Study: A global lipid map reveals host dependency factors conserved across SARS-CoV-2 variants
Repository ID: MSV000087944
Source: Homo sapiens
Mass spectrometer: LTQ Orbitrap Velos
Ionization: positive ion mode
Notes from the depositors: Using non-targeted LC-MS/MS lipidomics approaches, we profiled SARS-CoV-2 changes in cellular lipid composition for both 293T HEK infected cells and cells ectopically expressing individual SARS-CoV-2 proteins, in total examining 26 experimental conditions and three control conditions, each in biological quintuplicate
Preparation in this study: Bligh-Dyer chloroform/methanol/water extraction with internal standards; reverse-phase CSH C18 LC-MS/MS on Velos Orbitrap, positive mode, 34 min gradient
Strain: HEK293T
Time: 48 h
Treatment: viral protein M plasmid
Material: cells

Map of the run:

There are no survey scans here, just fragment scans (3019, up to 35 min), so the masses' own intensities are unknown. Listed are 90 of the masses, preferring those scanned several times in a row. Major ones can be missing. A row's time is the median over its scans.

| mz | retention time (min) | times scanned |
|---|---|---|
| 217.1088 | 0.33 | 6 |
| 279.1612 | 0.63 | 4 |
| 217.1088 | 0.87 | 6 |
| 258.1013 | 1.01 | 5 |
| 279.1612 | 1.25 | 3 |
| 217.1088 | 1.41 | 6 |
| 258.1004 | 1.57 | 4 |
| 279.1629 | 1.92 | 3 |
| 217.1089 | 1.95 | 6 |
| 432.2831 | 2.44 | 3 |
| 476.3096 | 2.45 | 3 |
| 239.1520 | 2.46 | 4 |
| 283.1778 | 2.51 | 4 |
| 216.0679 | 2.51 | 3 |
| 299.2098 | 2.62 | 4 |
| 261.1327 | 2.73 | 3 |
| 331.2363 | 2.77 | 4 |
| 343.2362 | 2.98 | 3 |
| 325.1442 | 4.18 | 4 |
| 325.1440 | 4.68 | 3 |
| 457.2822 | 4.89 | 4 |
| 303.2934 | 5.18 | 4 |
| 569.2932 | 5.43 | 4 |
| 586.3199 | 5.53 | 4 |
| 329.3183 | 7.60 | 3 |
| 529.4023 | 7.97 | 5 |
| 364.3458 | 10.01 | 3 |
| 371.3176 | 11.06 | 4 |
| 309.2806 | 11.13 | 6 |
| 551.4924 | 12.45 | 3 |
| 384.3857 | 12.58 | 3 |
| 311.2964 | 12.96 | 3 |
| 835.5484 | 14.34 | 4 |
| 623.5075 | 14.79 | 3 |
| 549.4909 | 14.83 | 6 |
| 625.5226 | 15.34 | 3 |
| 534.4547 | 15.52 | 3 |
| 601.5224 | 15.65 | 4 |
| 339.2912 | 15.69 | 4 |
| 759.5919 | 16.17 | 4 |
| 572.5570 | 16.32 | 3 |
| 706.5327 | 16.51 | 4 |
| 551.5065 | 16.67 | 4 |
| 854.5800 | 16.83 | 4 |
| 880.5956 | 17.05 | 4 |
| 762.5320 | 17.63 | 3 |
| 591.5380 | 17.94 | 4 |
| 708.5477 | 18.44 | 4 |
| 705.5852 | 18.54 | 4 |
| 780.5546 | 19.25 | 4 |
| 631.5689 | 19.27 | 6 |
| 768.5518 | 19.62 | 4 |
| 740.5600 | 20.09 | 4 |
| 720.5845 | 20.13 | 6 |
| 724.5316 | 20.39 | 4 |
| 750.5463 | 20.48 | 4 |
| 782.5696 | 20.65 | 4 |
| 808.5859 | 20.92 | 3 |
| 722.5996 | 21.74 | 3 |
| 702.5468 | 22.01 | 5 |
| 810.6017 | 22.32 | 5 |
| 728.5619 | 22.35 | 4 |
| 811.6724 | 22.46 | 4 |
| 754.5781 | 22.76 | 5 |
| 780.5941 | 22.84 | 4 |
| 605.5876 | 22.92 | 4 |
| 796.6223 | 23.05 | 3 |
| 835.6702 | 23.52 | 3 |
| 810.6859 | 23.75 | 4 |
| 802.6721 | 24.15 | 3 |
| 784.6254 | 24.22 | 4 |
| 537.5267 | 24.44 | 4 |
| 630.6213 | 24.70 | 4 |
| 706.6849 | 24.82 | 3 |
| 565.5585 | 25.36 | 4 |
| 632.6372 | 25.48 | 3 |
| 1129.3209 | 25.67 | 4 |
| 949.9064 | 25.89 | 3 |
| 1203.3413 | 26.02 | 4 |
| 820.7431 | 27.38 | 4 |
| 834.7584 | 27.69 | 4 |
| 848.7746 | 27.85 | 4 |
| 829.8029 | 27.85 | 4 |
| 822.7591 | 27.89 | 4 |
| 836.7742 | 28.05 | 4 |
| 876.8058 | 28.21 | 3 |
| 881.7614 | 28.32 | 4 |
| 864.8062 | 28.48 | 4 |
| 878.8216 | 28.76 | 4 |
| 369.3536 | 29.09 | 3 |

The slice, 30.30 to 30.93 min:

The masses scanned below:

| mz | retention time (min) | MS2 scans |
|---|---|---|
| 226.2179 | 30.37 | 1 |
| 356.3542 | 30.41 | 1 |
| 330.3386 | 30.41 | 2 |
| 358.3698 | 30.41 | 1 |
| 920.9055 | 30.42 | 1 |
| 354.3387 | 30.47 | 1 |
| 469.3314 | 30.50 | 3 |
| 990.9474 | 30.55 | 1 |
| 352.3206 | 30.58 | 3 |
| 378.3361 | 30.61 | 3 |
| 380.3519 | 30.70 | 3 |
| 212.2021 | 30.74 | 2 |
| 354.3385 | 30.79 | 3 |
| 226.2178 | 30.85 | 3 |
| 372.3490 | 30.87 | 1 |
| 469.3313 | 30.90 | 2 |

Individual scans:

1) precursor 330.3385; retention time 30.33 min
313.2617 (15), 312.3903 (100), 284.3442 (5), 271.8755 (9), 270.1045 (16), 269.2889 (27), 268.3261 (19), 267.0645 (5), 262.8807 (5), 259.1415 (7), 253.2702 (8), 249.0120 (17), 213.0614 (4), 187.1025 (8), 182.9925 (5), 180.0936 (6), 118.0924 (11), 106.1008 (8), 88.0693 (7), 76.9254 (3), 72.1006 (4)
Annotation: Ion formula probably C20H44NO2+. Much of the strong signal is not assigned to this ion.

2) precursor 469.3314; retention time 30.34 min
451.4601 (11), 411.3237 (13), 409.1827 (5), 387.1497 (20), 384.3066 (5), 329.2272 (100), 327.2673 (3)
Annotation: Ion formula probably C28H46NaO4+. This scan alone may not settle the call.

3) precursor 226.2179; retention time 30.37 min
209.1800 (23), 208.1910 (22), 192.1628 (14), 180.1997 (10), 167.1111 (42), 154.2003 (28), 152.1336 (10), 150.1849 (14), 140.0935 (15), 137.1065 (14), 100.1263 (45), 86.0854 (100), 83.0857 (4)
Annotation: Ion formula probably C14H28NO+. This scan alone may not settle the call. Much of the strong signal is not assigned to this ion.

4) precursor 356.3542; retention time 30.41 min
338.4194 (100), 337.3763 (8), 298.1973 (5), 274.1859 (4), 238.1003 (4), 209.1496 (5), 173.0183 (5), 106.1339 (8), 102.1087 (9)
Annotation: The ion is C22H46NO2+. Much of the strong signal is not assigned to this ion.

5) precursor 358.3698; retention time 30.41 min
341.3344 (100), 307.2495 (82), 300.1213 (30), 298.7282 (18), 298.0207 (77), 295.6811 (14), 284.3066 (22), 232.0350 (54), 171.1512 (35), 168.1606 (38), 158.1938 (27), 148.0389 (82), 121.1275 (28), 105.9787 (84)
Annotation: Ion formula probably C22H48NO2+.

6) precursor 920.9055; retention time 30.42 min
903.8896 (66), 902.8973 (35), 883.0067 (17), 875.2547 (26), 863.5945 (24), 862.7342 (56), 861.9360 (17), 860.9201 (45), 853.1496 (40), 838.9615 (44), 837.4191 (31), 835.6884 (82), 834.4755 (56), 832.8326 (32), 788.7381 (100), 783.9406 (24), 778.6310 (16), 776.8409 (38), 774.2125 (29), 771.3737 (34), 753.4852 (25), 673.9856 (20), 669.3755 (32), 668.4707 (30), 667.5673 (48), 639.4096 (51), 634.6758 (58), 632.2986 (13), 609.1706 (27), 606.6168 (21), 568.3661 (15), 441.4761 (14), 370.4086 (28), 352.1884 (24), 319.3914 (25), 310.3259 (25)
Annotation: Neutral losses: H2O to 902.8973. Assigned product ions: 902.8973 C59H116NO4+, 832.8326 C58H106NO+. Ion formula probably C59H118NO5+.

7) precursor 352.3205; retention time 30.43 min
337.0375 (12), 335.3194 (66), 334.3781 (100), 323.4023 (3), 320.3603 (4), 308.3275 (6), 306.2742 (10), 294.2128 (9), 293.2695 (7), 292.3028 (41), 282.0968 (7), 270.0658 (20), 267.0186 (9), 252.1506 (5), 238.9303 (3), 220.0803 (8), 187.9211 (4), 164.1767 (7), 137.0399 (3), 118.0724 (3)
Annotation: Ion formula probably C20H43NNaO2+. This ion alone may not settle the call. Much of the strong signal is not assigned to this ion.

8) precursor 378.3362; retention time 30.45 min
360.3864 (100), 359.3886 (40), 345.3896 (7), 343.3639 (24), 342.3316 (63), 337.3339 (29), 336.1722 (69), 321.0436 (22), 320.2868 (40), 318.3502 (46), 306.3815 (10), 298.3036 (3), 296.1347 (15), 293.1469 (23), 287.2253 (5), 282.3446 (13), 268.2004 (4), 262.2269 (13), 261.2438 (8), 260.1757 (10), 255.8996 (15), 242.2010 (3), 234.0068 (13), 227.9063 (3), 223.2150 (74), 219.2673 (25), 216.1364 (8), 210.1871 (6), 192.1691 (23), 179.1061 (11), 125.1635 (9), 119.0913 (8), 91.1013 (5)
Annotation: The ion is C22H45NNaO2+. This ion alone may not settle the call. Much of the strong signal is not assigned to this ion.

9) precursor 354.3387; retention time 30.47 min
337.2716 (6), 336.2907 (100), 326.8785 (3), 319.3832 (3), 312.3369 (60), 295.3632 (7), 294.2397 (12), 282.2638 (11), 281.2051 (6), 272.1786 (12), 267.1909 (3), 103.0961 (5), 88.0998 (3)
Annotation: The ion is C22H44NO2+. This scan alone may not settle the call. Much of the strong signal is not assigned to this ion.

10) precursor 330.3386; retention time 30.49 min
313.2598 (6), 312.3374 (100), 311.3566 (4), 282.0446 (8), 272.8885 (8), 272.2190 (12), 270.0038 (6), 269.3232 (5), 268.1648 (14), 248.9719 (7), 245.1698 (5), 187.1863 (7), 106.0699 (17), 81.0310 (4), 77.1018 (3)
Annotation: Ion formula probably C20H44NO2+. Much of the strong signal is not assigned to this ion.

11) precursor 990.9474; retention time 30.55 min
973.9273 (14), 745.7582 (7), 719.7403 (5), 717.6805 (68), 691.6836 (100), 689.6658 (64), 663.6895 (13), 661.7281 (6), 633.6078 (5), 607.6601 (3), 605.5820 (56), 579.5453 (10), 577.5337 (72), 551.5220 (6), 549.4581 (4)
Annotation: Assigned product ions: 717.6805 C47H89O4+, 661.7281 C46H93O+. The ion is C63H124NO6+.

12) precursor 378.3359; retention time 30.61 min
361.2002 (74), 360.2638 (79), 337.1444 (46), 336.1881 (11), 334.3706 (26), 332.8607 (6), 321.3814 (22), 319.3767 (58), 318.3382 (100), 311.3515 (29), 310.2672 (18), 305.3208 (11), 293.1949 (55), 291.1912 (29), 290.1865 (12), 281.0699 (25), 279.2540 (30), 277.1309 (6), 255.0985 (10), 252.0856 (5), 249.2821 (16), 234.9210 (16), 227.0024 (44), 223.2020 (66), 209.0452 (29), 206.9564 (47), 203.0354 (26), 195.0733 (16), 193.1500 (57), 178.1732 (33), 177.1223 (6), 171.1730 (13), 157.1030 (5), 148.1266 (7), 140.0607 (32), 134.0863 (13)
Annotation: Ion formula probably C22H45NNaO2+. This ion alone may not settle the call.

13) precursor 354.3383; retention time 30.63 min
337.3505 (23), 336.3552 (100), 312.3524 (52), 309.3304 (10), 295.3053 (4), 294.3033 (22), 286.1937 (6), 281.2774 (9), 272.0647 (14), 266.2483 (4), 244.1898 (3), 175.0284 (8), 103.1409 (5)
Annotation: Ion formula probably C22H44NO2+. Much of the strong signal is not assigned to this ion.

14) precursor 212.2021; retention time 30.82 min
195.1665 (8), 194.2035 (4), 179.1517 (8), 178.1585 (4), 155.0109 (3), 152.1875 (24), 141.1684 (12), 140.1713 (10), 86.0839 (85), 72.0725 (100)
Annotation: Ion formula probably C13H26NO+. Much of the strong signal is not assigned to this ion.

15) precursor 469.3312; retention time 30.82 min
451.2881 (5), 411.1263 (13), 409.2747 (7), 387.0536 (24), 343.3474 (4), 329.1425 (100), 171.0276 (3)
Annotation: Ion formula probably C28H46NaO4+. This scan alone may not settle the call. Much of the strong signal is not assigned to this ion.

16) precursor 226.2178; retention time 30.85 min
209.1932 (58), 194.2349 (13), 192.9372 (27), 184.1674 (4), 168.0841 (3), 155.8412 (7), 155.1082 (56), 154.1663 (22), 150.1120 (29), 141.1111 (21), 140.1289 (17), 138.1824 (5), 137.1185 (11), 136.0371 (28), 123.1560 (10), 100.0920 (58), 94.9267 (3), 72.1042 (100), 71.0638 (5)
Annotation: Ion formula probably C14H28NO+. This scan alone may not settle the call. Much of the strong signal is not assigned to this ion.

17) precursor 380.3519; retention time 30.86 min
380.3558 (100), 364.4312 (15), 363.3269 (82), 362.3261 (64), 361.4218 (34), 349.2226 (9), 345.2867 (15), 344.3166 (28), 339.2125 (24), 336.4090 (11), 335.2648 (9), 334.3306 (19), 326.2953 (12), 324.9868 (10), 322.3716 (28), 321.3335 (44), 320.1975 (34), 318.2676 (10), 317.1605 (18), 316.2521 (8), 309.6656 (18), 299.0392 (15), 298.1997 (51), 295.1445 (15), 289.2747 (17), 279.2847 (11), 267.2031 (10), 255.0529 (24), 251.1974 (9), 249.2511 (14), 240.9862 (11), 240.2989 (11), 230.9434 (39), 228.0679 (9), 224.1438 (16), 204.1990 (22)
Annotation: Ion formula probably C22H47NNaO2+. This ion alone may not settle the call.

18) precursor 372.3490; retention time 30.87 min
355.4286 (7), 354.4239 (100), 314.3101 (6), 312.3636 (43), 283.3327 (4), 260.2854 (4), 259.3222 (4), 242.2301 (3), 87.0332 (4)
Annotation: Ion formula probably C22H46NO3+. Much of the strong signal is not assigned to this ion.

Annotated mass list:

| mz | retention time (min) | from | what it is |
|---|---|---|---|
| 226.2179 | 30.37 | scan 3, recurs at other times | tentatively C14H28NO+ (the spectrum may be mixed) (perhaps background, or a peak's tail) |
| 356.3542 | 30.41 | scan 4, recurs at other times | probably C22H46NO2+ (the spectrum may be mixed) (perhaps background, or a peak's tail) |
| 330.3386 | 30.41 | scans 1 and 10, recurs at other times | tentatively C20H44NO2+ (the spectrum may be mixed) (perhaps background, or a peak's tail) |
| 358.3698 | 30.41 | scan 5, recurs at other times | tentatively C22H48NO2+ (perhaps background, or a peak's tail) |
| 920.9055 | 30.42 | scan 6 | tentatively C59H118NO5+ |
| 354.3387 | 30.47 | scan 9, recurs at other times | probably C22H44NO2+ (the spectrum may be mixed) (perhaps background, or a peak's tail) |
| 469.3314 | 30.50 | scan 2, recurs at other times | tentatively C28H46NaO4+ (perhaps background, or a peak's tail) |
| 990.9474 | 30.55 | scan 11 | probably C63H124NO6+ |
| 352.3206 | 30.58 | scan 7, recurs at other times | tentatively C20H43NNaO2+ (the spectrum may be mixed) (perhaps background, or a peak's tail) |
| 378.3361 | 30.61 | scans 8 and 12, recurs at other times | probably C22H45NNaO2+ (the spectrum may be mixed) (perhaps background, or a peak's tail) |
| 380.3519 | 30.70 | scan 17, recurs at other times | tentatively C22H47NNaO2+ (perhaps background, or a peak's tail) |
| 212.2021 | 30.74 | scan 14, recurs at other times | tentatively C13H26NO+ (the spectrum may be mixed) (perhaps background, or a peak's tail) |
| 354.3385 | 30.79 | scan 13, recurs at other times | tentatively C22H44NO2+ (the spectrum may be mixed) (perhaps background, or a peak's tail) |
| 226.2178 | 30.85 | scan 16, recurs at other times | tentatively C14H28NO+ (the spectrum may be mixed) (perhaps background, or a peak's tail) |
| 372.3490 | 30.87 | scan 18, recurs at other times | tentatively C22H46NO3+ (the spectrum may be mixed) (perhaps background, or a peak's tail) |
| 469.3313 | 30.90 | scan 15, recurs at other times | tentatively C28H46NaO4+ (the spectrum may be mixed) (perhaps background, or a peak's tail) |